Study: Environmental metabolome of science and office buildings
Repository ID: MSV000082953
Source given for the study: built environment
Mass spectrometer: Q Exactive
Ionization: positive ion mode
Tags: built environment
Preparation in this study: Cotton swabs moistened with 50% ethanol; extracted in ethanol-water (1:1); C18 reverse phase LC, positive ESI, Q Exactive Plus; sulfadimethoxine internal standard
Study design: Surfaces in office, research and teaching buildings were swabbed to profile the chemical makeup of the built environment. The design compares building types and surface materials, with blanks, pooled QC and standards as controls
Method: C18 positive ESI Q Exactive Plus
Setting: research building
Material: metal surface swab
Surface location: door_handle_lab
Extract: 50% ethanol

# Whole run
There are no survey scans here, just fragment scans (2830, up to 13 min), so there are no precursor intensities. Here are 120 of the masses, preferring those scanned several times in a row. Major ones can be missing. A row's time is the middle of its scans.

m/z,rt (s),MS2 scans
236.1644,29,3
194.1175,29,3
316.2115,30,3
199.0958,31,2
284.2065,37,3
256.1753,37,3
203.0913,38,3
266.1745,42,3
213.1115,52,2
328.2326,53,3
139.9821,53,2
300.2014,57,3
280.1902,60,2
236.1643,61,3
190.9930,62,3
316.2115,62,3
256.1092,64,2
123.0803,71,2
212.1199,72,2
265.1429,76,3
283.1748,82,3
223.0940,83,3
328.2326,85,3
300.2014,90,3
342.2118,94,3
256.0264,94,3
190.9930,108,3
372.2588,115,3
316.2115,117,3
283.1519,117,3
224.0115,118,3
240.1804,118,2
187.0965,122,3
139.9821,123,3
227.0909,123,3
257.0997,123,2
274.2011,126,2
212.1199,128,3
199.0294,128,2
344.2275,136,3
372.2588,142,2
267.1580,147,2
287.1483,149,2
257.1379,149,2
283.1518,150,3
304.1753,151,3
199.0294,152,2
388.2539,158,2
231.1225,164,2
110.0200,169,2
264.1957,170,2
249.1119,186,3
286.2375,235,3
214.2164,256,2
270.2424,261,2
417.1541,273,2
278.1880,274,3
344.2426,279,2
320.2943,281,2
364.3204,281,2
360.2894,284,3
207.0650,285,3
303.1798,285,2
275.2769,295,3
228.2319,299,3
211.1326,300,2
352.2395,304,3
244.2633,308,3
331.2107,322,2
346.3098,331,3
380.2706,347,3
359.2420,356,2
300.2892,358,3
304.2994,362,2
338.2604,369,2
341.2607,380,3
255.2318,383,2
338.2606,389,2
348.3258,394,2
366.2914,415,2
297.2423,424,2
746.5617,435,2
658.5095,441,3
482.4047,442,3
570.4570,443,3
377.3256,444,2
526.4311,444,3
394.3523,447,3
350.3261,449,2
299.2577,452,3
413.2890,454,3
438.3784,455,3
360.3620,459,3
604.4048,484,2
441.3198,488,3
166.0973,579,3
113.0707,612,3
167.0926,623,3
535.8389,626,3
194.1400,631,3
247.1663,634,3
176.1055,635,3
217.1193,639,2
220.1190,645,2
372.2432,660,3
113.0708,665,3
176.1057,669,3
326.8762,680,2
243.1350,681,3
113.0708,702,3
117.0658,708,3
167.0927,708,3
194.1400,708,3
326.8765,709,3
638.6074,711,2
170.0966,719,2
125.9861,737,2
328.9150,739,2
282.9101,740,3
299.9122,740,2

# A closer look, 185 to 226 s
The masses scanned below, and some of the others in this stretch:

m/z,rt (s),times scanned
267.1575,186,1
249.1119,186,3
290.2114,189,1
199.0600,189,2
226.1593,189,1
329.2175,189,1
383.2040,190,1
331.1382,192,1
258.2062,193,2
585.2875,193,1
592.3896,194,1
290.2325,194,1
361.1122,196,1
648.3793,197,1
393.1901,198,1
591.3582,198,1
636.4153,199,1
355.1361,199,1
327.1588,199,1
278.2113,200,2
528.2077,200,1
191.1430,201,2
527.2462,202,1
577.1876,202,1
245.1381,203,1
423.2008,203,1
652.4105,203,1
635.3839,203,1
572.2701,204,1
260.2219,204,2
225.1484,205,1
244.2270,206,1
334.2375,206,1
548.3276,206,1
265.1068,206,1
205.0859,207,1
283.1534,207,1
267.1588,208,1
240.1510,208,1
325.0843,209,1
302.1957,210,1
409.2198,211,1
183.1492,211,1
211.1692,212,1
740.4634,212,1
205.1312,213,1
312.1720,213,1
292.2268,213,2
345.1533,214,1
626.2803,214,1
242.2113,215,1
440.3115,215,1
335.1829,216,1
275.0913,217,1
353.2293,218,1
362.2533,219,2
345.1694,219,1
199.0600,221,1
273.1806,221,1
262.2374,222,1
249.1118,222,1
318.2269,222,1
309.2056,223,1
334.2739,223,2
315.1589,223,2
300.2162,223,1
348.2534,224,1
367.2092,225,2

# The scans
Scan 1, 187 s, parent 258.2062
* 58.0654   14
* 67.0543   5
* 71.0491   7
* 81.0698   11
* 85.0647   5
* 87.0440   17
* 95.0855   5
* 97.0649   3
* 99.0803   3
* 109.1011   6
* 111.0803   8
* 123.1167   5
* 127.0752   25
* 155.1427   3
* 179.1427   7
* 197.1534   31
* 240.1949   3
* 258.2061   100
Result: Tentative composition C14H28NO3+.
Peak assignments:
- 258.2061 C14H28NO3+ precursor
- 240.1949 C14H26NO2+
- 197.1534 C12H21O2+
- 179.1427 C12H19O+
- 155.1427 C10H19O+
- 127.0752 C7H11O2+
- 123.1167 C9H15+
- 111.0803 C7H11O+
- 109.1011 C8H13+
- 99.0803 C6H11O+
- 97.0649 C6H9O+
- 95.0855 C7H11+
- 87.0440 C4H7O2+
- 85.0647 C5H9O+
- 81.0698 C6H9+
- 71.0491 C4H7O+
- 67.0543 C5H7+
- 58.0654 C3H8N+

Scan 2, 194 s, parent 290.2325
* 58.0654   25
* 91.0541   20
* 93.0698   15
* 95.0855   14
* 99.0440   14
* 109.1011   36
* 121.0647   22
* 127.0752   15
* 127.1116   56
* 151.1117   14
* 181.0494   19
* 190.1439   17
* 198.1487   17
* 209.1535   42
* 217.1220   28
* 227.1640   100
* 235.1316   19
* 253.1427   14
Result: The ion is C15H32NO4+.
Peak assignments:
- 227.1640 C13H23O3+
- 209.1535 C13H21O2+
- 190.1439 C9H20NO3+
- 151.1117 C10H15O+
- 127.1116 C8H15O+
- 127.0752 C7H11O2+
- 121.0647 C8H9O+
- 109.1011 C8H13+
- 99.0440 C5H7O2+
- 95.0855 C7H11+
- 93.0698 C7H9+
- 91.0541 C7H7+

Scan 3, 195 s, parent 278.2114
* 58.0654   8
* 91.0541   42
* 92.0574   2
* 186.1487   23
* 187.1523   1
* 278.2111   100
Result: C17H28NO2+; most likely C17H28NO2 as [M]+. No structure assigned. Likely class: Benzene and substituted derivatives.
Structure candidates for C17H28NO2 [M]+, most likely first:
- C[N+](C)(CCCCCCCC(=O)O)Cc1ccccc1 (in silico), p=0.24
- something else, p=0.76
Peak assignments:
- 278.2111 C17H28NO2+ precursor
- 186.1487 C10H20NO2+
- 91.0541 C7H7+
- 58.0654 C3H8N+

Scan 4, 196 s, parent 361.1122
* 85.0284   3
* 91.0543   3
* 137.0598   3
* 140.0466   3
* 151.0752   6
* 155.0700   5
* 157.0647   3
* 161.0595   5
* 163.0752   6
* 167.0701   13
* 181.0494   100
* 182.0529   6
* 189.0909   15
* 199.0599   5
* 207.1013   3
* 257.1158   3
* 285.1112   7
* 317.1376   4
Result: C15H21O10+; most likely C15H20O10 as [M+H]+. No structure assigned.
Structure candidates for C15H20O10 [M+H]+, most likely first:
- COc1cc(C(=O)OCC2OC(O)C(O)C(O)C2O)cc(OC)c1O, p=0.29
- Benzoic acid + 1O, 2MeO, O-Hex, COc1cc(C(=O)OC2OC(CO)C(O)C(O)C2O)cc(OC)c1O, p=0.03
- syringoylglucose, COc1cc(C(=O)C(=O)C(O)C(O)C(O)C(O)CO)cc(OC)c1O, p=0.03
- something else, p=0.65
Peak assignments:
- 199.0599 C9H11O5+
- 189.0909 C12H13O2+
- 181.0494 C9H9O4+
- 167.0701 C9H11O3+
- 163.0752 C10H11O2+
- 161.0595 C10H9O2+
- 155.0700 C8H11O3+
- 151.0752 C9H11O2+

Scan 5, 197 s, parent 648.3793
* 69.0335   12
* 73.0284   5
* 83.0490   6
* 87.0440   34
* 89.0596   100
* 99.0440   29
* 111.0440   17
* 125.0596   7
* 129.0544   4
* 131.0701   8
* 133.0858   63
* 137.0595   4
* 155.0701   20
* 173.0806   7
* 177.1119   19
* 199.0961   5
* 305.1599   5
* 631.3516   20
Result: C28H58NO15+; most likely C28H54O15 as [M+NH4]+. No structure assigned.
Structure candidates for C28H54O15 [M+NH4]+, most likely first:
- OCCOCCOCCOCCOCCOCCOC1COC2C(OCCOCCOCCOCCOCCO)COC12 (in silico), p=0.14
- something else, p=0.86
Peak assignments:
- 631.3516 C28H55O15+
- 305.1599 C14H25O7+
- 199.0961 C10H15O4+
- 177.1119 C8H17O4+
- 173.0806 C8H13O4+
- 155.0701 C8H11O3+
- 137.0595 C8H9O2+
- 133.0858 C6H13O3+
- 131.0701 C6H11O3+
- 129.0544 C6H9O3+
- 125.0596 C7H9O2+
- 111.0440 C6H7O2+
- 99.0440 C5H7O2+
- 89.0596 C4H9O2+
- 87.0440 C4H7O2+
- 83.0490 C5H7O+
- 73.0284 C3H5O2+
- 69.0335 C4H5O+

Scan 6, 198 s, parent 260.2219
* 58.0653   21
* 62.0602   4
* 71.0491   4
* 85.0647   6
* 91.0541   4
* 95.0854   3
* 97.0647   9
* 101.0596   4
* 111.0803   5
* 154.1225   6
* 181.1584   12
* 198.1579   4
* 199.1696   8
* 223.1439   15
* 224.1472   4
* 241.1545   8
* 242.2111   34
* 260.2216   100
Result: C14H30NO3+; most likely C14H29NO3 as [M+H]+. No structure assigned.
Peak assignments:
- 260.2216 C14H30NO3+ precursor
- 242.2111 C14H28NO2+
- 199.1696 C12H23O2+
- 181.1584 C12H21O+
- 111.0803 C7H11O+
- 101.0596 C5H9O2+
- 97.0647 C6H9O+
- 95.0854 C7H11+
- 91.0541 C7H7+
- 85.0647 C5H9O+
- 71.0491 C4H7O+
- 62.0602 C2H8NO+
- 58.0653 C3H8N+

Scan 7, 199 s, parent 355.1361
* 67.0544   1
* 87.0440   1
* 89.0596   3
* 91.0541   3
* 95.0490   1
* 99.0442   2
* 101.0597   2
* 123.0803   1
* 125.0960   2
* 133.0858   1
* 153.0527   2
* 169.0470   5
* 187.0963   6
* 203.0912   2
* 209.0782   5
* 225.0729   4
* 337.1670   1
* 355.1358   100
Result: C15H24NaO8+; most likely C15H24O8 as [M+Na]+. No structure assigned.
Peak assignments:
- 355.1358 C15H24NaO8+ precursor
- 225.0729 C9H14NaO5+
- 209.0782 C9H14NaO4+
- 203.0912 C9H15O5+
- 187.0963 C9H15O4+
- 169.0470 C6H10NaO4+
- 153.0527 C6H10NaO3+
- 133.0858 C6H13O3+
- 125.0960 C8H13O+
- 123.0803 C8H11O+
- 101.0597 C5H9O2+
- 99.0442 C5H7O2+
- 95.0490 C6H7O+
- 91.0541 C7H7+
- 89.0596 C4H9O2+
- 87.0440 C4H7O2+
- 67.0544 C5H7+

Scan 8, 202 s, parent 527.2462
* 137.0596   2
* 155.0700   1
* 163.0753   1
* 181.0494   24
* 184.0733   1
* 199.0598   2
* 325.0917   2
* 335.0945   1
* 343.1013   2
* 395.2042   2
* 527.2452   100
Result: Tentative composition C24H40NaO11+.
Peak assignments:
- 527.2452 C24H40NaO11+ precursor
- 395.2042 C19H32NaO7+
- 343.1013 C15H19O9+
- 335.0945 C11H20NaO10+
- 199.0598 C9H11O5+
- 181.0494 C9H9O4+
- 155.0700 C8H11O3+
- 137.0596 C8H9O2+

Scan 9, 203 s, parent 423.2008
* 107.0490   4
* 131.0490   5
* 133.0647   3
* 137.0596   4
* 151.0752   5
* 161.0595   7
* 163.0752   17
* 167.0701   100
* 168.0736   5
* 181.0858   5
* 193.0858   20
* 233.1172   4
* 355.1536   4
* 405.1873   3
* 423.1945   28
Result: The ion is C22H31O8+. Likely class: Dibenzylbutane lignans.
Peak assignments:
- 355.1536 C21H23O5+
- 193.0858 C11H13O3+
- 181.0858 C10H13O3+
- 167.0701 C9H11O3+
- 163.0752 C10H11O2+
- 161.0595 C10H9O2+
- 151.0752 C9H11O2+
- 131.0490 C9H7O+

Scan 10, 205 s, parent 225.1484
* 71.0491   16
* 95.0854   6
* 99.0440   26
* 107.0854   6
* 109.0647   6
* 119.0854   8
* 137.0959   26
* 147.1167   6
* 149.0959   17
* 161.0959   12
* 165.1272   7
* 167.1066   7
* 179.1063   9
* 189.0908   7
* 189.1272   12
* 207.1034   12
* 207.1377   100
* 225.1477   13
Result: C13H21O3+; most likely C13H20O3 as [M+H]+. No structure assigned.
Peak assignments:
- 225.1477 C13H21O3+ precursor
- 207.1377 C13H19O2+
- 189.1272 C13H17O+
- 179.1063 C11H15O2+
- 167.1066 C10H15O2+
- 165.1272 C11H17O+
- 161.0959 C11H13O+
- 149.0959 C10H13O+
- 147.1167 C11H15+
- 137.0959 C9H13O+
- 119.0854 C9H11+
- 109.0647 C7H9O+
- 107.0854 C8H11+
- 99.0440 C5H7O2+
- 95.0854 C7H11+
- 71.0491 C4H7O+

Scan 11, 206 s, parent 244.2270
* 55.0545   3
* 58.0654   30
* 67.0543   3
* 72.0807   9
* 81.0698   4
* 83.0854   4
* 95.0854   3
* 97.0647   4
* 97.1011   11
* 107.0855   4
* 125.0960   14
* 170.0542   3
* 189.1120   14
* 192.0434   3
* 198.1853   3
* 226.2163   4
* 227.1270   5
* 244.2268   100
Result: The ion is C14H30NO2+.
Peak assignments:
- 244.2268 C14H30NO2+ precursor
- 226.2163 C14H28NO+
- 198.1853 C12H24NO+
- 125.0960 C8H13O+
- 107.0855 C8H11+
- 97.1011 C7H13+
- 97.0647 C6H9O+
- 95.0854 C7H11+
- 83.0854 C6H11+
- 81.0698 C6H9+
- 72.0807 C4H10N+
- 67.0543 C5H7+
- 58.0654 C3H8N+
- 55.0545 C4H7+

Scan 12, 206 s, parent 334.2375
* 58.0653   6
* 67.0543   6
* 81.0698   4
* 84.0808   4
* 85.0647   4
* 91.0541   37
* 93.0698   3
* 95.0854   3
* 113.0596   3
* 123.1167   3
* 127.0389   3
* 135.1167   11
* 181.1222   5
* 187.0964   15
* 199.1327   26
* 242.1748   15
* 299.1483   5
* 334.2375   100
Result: The ion is C20H32NO3+.
Peak assignments:
- 334.2375 C20H32NO3+ precursor
- 242.1748 C13H24NO3+
- 199.1327 C11H19O3+
- 181.1222 C11H17O2+
- 135.1167 C10H15+
- 127.0389 C6H7O3+
- 123.1167 C9H15+
- 113.0596 C6H9O2+
- 95.0854 C7H11+
- 93.0698 C7H9+
- 91.0541 C7H7+
- 85.0647 C5H9O+
- 84.0808 C5H10N+
- 81.0698 C6H9+
- 67.0543 C5H7+
- 58.0653 C3H8N+

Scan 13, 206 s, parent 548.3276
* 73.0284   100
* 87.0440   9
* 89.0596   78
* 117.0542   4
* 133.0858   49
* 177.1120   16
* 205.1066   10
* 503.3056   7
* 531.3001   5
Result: C23H50NO13+; most likely C23H46O13 as [M+NH4]+. No structure assigned. Likely class: Carboxylic acids and derivatives.
Structure candidates for C23H46O13 [M+NH4]+, most likely first:
- O=COCCOCCOCCOCCOCCOCCOCCOCCOCCOCCOCCO (in silico), p=0.20
- something else, p=0.80
Peak assignments:
- 531.3001 C23H47O13+
- 503.3056 C22H47O12+
- 205.1066 C9H17O5+
- 177.1120 C8H17O4+
- 133.0858 C6H13O3+
- 117.0542 C5H9O3+
- 89.0596 C4H9O2+
- 87.0440 C4H7O2+
- 73.0284 C3H5O2+

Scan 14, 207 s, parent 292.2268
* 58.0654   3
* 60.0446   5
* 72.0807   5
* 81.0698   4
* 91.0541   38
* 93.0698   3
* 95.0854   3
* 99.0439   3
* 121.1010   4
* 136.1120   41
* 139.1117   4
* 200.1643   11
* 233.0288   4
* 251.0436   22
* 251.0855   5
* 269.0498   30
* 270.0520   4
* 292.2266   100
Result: The ion is C18H30NO2+.
Peak assignments:
- 292.2266 C18H30NO2+ precursor
- 200.1643 C11H22NO2+
- 139.1117 C9H15O+
- 136.1120 C9H14N+
- 121.1010 C9H13+
- 99.0439 C5H7O2+
- 95.0854 C7H11+
- 93.0698 C7H9+
- 91.0541 C7H7+
- 81.0698 C6H9+
- 72.0807 C4H10N+
- 60.0446 C2H6NO+
- 58.0654 C3H8N+

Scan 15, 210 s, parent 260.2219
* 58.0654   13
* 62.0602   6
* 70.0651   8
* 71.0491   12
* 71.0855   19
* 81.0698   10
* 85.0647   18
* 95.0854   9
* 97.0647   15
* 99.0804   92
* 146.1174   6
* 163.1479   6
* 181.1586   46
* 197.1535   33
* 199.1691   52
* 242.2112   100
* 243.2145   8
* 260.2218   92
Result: C14H30NO3+; most likely C14H29NO3 as [M+H]+. No structure assigned.
Peak assignments:
- 260.2218 C14H30NO3+ precursor
- 242.2112 C14H28NO2+
- 199.1691 C12H23O2+
- 197.1535 C12H21O2+
- 181.1586 C12H21O+
- 163.1479 C12H19+
- 146.1174 C7H16NO2+
- 99.0804 C6H11O+
- 97.0647 C6H9O+
- 95.0854 C7H11+
- 85.0647 C5H9O+
- 81.0698 C6H9+
- 71.0855 C5H11+
- 71.0491 C4H7O+
- 70.0651 C4H8N+
- 62.0602 C2H8NO+
- 58.0654 C3H8N+

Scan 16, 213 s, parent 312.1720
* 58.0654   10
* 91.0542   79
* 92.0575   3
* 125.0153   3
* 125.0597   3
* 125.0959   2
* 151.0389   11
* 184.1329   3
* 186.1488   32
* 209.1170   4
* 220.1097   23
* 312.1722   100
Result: Small ions: 91.0542 C7H7+, 58.0654 C3H8N+. Often a marker: 91.0542 (benzyl or tropylium); isomers are possible. Tentative formulas, best first: C17H27ClNO2+, score 0.36. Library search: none.

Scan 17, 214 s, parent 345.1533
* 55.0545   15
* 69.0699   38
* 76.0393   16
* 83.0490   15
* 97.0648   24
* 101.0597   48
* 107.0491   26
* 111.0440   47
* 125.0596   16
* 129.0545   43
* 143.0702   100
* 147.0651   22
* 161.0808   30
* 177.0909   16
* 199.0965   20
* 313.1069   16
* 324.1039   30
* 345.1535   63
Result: Tentative composition C16H25O8+.
Peak assignments:
- 345.1535 C16H25O8+ precursor
- 199.0965 C10H15O4+
- 177.0909 C11H13O2+
- 161.0808 C7H13O4+
- 147.0651 C6H11O4+
- 143.0702 C7H11O3+
- 129.0545 C6H9O3+
- 125.0596 C7H9O2+
- 111.0440 C6H7O2+
- 107.0491 C7H7O+
- 101.0597 C5H9O2+
- 97.0648 C6H9O+
- 83.0490 C5H7O+
- 69.0699 C5H9+
- 55.0545 C4H7+

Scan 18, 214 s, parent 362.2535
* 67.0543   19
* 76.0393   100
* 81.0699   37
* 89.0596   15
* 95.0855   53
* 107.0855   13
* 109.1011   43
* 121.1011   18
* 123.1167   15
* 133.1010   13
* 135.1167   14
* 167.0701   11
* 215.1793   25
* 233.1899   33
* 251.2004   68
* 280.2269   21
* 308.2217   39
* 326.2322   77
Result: C18H36NO6+; most likely C18H35NO6 as [M+H]+. No structure assigned. Likely class: Carboxylic acids and derivatives.
Structure candidates for C18H35NO6 [M+H]+, most likely first:
- O=C(O)CNC(=O)CCCCCCCC(O)C(O)CCCCCCO (in silico), p=0.16
- something else, p=0.84
Peak assignments:
- 326.2322 C18H32NO4+
- 308.2217 C18H30NO3+
- 280.2269 C17H30NO2+
- 251.2004 C16H27O2+
- 233.1899 C16H25O+
- 215.1793 C16H23+
- 167.0701 C9H11O3+
- 135.1167 C10H15+
- 133.1010 C10H13+
- 123.1167 C9H15+
- 121.1011 C9H13+
- 109.1011 C8H13+
- 107.0855 C8H11+
- 95.0855 C7H11+
- 89.0596 C4H9O2+
- 81.0699 C6H9+
- 76.0393 C2H6NO2+
- 67.0543 C5H7+

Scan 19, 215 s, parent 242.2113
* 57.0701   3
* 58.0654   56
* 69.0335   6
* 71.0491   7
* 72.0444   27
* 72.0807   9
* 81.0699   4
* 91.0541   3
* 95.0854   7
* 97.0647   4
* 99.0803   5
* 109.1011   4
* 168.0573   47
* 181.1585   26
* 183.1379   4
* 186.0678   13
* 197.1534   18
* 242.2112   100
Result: C14H28NO2+; most likely C14H27NO2 as [M+H]+. No structure assigned.
Peak assignments:
- 242.2112 C14H28NO2+ precursor
- 197.1534 C12H21O2+
- 183.1379 C11H19O2+
- 181.1585 C12H21O+
- 109.1011 C8H13+
- 99.0803 C6H11O+
- 97.0647 C6H9O+
- 95.0854 C7H11+
- 91.0541 C7H7+
- 81.0699 C6H9+
- 72.0807 C4H10N+
- 72.0444 C3H6NO+
- 71.0491 C4H7O+
- 69.0335 C4H5O+
- 58.0654 C3H8N+
- 57.0701 C4H9+

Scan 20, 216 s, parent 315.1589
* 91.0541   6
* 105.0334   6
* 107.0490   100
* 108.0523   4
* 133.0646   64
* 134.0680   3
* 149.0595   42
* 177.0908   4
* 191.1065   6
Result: C19H22O4, [M+H]+: Platyphyllonol or an isomer (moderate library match). O=C(CCc1ccc(O)cc1)CC(O)CCc1ccc(O)cc1 Ambiguous: 1-(3,4-dihydroxyphenyl)-7-(4-hydroxyphenyl)heptan-3-one (O=C(CCCCc1ccc(O)cc1)CCc1ccc(O)c(O)c1) fits too.
Peak assignments:
- 133.0646 C9H9O+
- 107.0490 C7H7O+

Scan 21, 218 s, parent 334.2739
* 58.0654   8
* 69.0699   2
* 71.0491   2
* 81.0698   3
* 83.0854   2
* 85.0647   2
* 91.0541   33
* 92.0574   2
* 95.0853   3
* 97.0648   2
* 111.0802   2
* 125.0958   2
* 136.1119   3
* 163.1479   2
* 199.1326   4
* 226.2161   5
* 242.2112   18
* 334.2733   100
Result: C21H36NO2+; most likely C21H36NO2 as [M]+. No structure assigned.
Structure candidates for C21H36NO2 [M]+, most likely first:
- C[N+](C)(CCCCCCCCCCCC(=O)O)Cc1ccccc1 (in silico), p=0.22
- something else, p=0.78
Peak assignments:
- 334.2733 C21H36NO2+ precursor
- 242.2112 C14H28NO2+
- 226.2161 C14H28NO+
- 163.1479 C12H19+
- 136.1119 C9H14N+
- 125.0958 C8H13O+
- 111.0802 C7H11O+
- 97.0648 C6H9O+
- 95.0853 C7H11+
- 91.0541 C7H7+
- 85.0647 C5H9O+
- 83.0854 C6H11+
- 81.0698 C6H9+
- 71.0491 C4H7O+
- 69.0699 C5H9+
- 58.0654 C3H8N+

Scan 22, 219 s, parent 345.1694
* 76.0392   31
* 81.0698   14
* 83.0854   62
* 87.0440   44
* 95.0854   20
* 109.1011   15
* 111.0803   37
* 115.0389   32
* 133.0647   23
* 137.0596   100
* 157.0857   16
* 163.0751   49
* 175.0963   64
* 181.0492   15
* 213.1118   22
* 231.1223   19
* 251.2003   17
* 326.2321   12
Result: C20H25O5+; most likely C20H24O5 as [M+H]+. No structure assigned.
Structure candidates for C20H26O6 [M+H-H2O]+, most likely first:
- Secoisolariciresinol, COc1cc(CC(CO)C(CO)Cc2ccc(O)c(OC)c2)ccc1O, p=0.08
- Ligraminol E, COc1cc(CC(CO)Oc2ccc(CCCO)cc2OC)ccc1O, p=0.03
- something else, p=0.89
Peak assignments:
- 231.1223 C11H19O5+
- 213.1118 C11H17O4+
- 181.0492 C9H9O4+
- 175.0963 C8H15O4+
- 163.0751 C10H11O2+
- 157.0857 C8H13O3+
- 137.0596 C8H9O2+
- 133.0647 C9H9O+
- 115.0389 C5H7O3+
- 111.0803 C7H11O+
- 109.1011 C8H13+
- 95.0854 C7H11+
- 87.0440 C4H7O2+
- 83.0854 C6H11+
- 81.0698 C6H9+

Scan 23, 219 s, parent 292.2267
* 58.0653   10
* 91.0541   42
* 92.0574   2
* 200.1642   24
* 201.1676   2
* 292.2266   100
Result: C18H30NO2+; most likely C18H30NO2 as [M]+. No structure assigned. Likely class: Benzene and substituted derivatives.
Structure candidates for C18H30NO2 [M]+, most likely first:
- C[N+](C)(CCCCCCCCC(=O)O)Cc1ccccc1 (in silico), p=0.13
- something else, p=0.87
Peak assignments:
- 292.2266 C18H30NO2+ precursor
- 200.1642 C11H22NO2+
- 91.0541 C7H7+
- 58.0653 C3H8N+

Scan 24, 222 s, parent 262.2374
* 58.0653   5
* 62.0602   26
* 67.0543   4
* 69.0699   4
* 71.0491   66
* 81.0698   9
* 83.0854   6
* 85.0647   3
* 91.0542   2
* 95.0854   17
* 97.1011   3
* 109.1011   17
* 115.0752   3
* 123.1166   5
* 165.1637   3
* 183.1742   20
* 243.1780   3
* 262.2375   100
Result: Tentative composition C14H32NO3+.
Peak assignments:
- 262.2375 C14H32NO3+ precursor
- 183.1742 C12H23O+
- 165.1637 C12H21+
- 123.1166 C9H15+
- 115.0752 C6H11O2+
- 109.1011 C8H13+
- 97.1011 C7H13+
- 95.0854 C7H11+
- 83.0854 C6H11+
- 81.0698 C6H9+
- 71.0491 C4H7O+
- 69.0699 C5H9+
- 67.0543 C5H7+
- 62.0602 C2H8NO+
- 58.0653 C3H8N+

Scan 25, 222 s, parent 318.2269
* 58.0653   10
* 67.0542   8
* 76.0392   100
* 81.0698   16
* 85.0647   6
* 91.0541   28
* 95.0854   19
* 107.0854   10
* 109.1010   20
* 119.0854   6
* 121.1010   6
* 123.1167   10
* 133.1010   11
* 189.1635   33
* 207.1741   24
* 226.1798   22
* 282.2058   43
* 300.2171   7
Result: C16H32NO5+; most likely C16H31NO5 as [M+H]+. No structure assigned. Likely class: Carboxylic acids and derivatives.
Peak assignments:
- 300.2171 C16H30NO4+
- 282.2058 C16H28NO3+
- 226.1798 C13H24NO2+
- 207.1741 C14H23O+
- 189.1635 C14H21+
- 133.1010 C10H13+
- 123.1167 C9H15+
- 121.1010 C9H13+
- 119.0854 C9H11+
- 109.1010 C8H13+
- 107.0854 C8H11+
- 95.0854 C7H11+
- 91.0541 C7H7+
- 85.0647 C5H9O+
- 81.0698 C6H9+
- 76.0392 C2H6NO2+
- 67.0542 C5H7+
- 58.0653 C3H8N+

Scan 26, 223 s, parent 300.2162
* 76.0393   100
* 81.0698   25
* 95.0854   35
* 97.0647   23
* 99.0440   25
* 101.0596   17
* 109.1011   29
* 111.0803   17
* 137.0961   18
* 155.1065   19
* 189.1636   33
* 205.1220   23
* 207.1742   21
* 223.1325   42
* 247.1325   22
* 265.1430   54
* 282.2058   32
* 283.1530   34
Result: Appears at about the same time as scan 25, and the two masses fit one molecule, C16H31NO5, as [M+H]+ there and [M+H-H2O]+ here. From this scan alone: Tentatively the lipid FA 14:1;O amide of glycine (C16H29NO4, [M+H]+).
Peak assignments:
- 282.2058 C16H28NO3+
- 223.1325 C13H19O3+
- 207.1742 C14H23O+
- 205.1220 C13H17O2+
- 189.1636 C14H21+
- 155.1065 C9H15O2+
- 137.0961 C9H13O+
- 111.0803 C7H11O+
- 109.1011 C8H13+
- 101.0596 C5H9O2+
- 99.0440 C5H7O2+
- 97.0647 C6H9O+
- 95.0854 C7H11+
- 81.0698 C6H9+
- 76.0393 C2H6NO2+

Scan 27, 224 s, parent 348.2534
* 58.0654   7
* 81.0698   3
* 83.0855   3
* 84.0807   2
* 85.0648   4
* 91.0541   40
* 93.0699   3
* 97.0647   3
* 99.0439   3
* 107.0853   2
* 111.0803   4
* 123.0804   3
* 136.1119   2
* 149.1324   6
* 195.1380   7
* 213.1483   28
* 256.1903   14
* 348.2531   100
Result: Tentative composition C21H34NO3+. This scan alone may not settle the call.
Peak assignments:
- 348.2531 C21H34NO3+ precursor
- 256.1903 C14H26NO3+
- 213.1483 C12H21O3+
- 195.1380 C12H19O2+
- 149.1324 C11H17+
- 136.1119 C9H14N+
- 123.0804 C8H11O+
- 111.0803 C7H11O+
- 107.0853 C8H11+
- 99.0439 C5H7O2+
- 97.0647 C6H9O+
- 93.0699 C7H9+
- 91.0541 C7H7+
- 85.0648 C5H9O+
- 84.0807 C5H10N+
- 83.0855 C6H11+
- 81.0698 C6H9+
- 58.0654 C3H8N+

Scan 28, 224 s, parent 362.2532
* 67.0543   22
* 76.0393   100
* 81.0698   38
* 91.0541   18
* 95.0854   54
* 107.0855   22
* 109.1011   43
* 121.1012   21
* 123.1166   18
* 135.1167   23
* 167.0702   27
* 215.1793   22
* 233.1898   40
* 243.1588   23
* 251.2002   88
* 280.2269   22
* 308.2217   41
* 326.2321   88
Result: C18H36NO6+; most likely C18H35NO6 as [M+H]+. No structure assigned.
Structure candidates for C18H35NO6 [M+H]+, most likely first:
- O=C(O)CNC(=O)CCCCCCCC(O)C(O)CCCCCCO (in silico), p=0.16
- something else, p=0.84
Peak assignments:
- 326.2321 C18H32NO4+
- 308.2217 C18H30NO3+
- 280.2269 C17H30NO2+
- 251.2002 C16H27O2+
- 243.1588 C13H23O4+
- 233.1898 C16H25O+
- 215.1793 C16H23+
- 167.0702 C9H11O3+
- 135.1167 C10H15+
- 123.1166 C9H15+
- 121.1012 C9H13+
- 109.1011 C8H13+
- 107.0855 C8H11+
- 95.0854 C7H11+
- 91.0541 C7H7+
- 81.0698 C6H9+
- 76.0393 C2H6NO2+
- 67.0543 C5H7+

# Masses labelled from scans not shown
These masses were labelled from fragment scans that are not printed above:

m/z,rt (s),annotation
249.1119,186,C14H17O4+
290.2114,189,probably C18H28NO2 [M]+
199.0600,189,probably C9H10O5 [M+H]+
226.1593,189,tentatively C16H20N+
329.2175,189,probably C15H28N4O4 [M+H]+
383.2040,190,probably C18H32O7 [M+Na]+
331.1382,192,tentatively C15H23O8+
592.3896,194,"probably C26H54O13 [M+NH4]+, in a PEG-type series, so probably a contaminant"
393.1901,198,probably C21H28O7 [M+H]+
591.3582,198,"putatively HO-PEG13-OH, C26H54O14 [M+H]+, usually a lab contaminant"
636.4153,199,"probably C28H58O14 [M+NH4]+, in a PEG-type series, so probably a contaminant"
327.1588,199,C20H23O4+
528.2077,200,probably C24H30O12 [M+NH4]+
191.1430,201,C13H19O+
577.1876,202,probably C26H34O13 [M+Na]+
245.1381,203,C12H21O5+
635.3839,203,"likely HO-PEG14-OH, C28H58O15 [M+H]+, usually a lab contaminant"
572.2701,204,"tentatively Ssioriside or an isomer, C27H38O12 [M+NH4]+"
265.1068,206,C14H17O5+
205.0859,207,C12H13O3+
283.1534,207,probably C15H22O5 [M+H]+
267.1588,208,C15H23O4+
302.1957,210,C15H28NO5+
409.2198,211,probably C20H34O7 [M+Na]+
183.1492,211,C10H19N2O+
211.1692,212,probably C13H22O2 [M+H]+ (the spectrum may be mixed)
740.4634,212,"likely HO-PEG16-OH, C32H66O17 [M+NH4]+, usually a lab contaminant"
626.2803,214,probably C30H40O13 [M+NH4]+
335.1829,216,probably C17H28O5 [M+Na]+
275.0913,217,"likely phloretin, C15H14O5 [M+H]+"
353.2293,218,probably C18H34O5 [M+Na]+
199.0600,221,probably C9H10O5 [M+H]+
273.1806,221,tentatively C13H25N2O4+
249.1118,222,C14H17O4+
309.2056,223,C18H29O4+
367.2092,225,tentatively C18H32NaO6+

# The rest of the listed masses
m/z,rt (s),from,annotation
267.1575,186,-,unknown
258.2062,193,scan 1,tentatively C14H28NO3+
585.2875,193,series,"likely an ethoxylated polymer, one of a series 44.026 Da apart in neutral mass"
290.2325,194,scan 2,C15H32NO4+
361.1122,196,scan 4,probably C15H20O10 [M+H]+
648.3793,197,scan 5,probably C28H54O15 [M+NH4]+
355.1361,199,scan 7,probably C15H24O8 [M+Na]+
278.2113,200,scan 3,probably C17H28NO2 [M]+
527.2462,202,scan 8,tentatively C24H40NaO11+
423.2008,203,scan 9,C22H31O8+
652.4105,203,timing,"probably [M+NH4]+ of the molecule that gives 635.3839 (likely HO-PEG14-OH), usually a lab contaminant"
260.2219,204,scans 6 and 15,probably C14H29NO3 [M+H]+
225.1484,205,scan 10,probably C13H20O3 [M+H]+
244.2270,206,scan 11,C14H30NO2+
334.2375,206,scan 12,C20H32NO3+
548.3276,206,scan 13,probably C23H46O13 [M+NH4]+
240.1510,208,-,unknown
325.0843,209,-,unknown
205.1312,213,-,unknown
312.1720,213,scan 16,unknown
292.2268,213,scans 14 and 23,probably C18H30NO2 [M]+
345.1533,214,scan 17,tentatively C16H25O8+
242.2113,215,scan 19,probably C14H27NO2 [M+H]+
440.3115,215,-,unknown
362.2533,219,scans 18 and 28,probably C18H35NO6 [M+H]+
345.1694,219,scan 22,probably C20H24O5 [M+H]+
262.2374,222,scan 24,tentatively C14H32NO3+
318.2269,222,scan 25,probably C16H31NO5 [M+H]+
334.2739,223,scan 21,probably C21H36NO2 [M]+
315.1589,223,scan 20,"tentatively Platyphyllonol or an isomer, C19H22O4 [M+H]+"
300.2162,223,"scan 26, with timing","tentatively FA 14:1;O amide of glycine, C16H29NO4 [M+H]+, though it may just be [M+H-H2O]+ of the molecule that gives 318.2269 (C16H31NO5)"
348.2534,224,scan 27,tentatively C21H34NO3+

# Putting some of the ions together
- At 203 s, 2 masses probably come from one molecule, likely HO-PEG14-OH (C28H58O15), usually a lab contaminant: 635.3839 [M+H]+ and 652.4105 [M+NH4]+.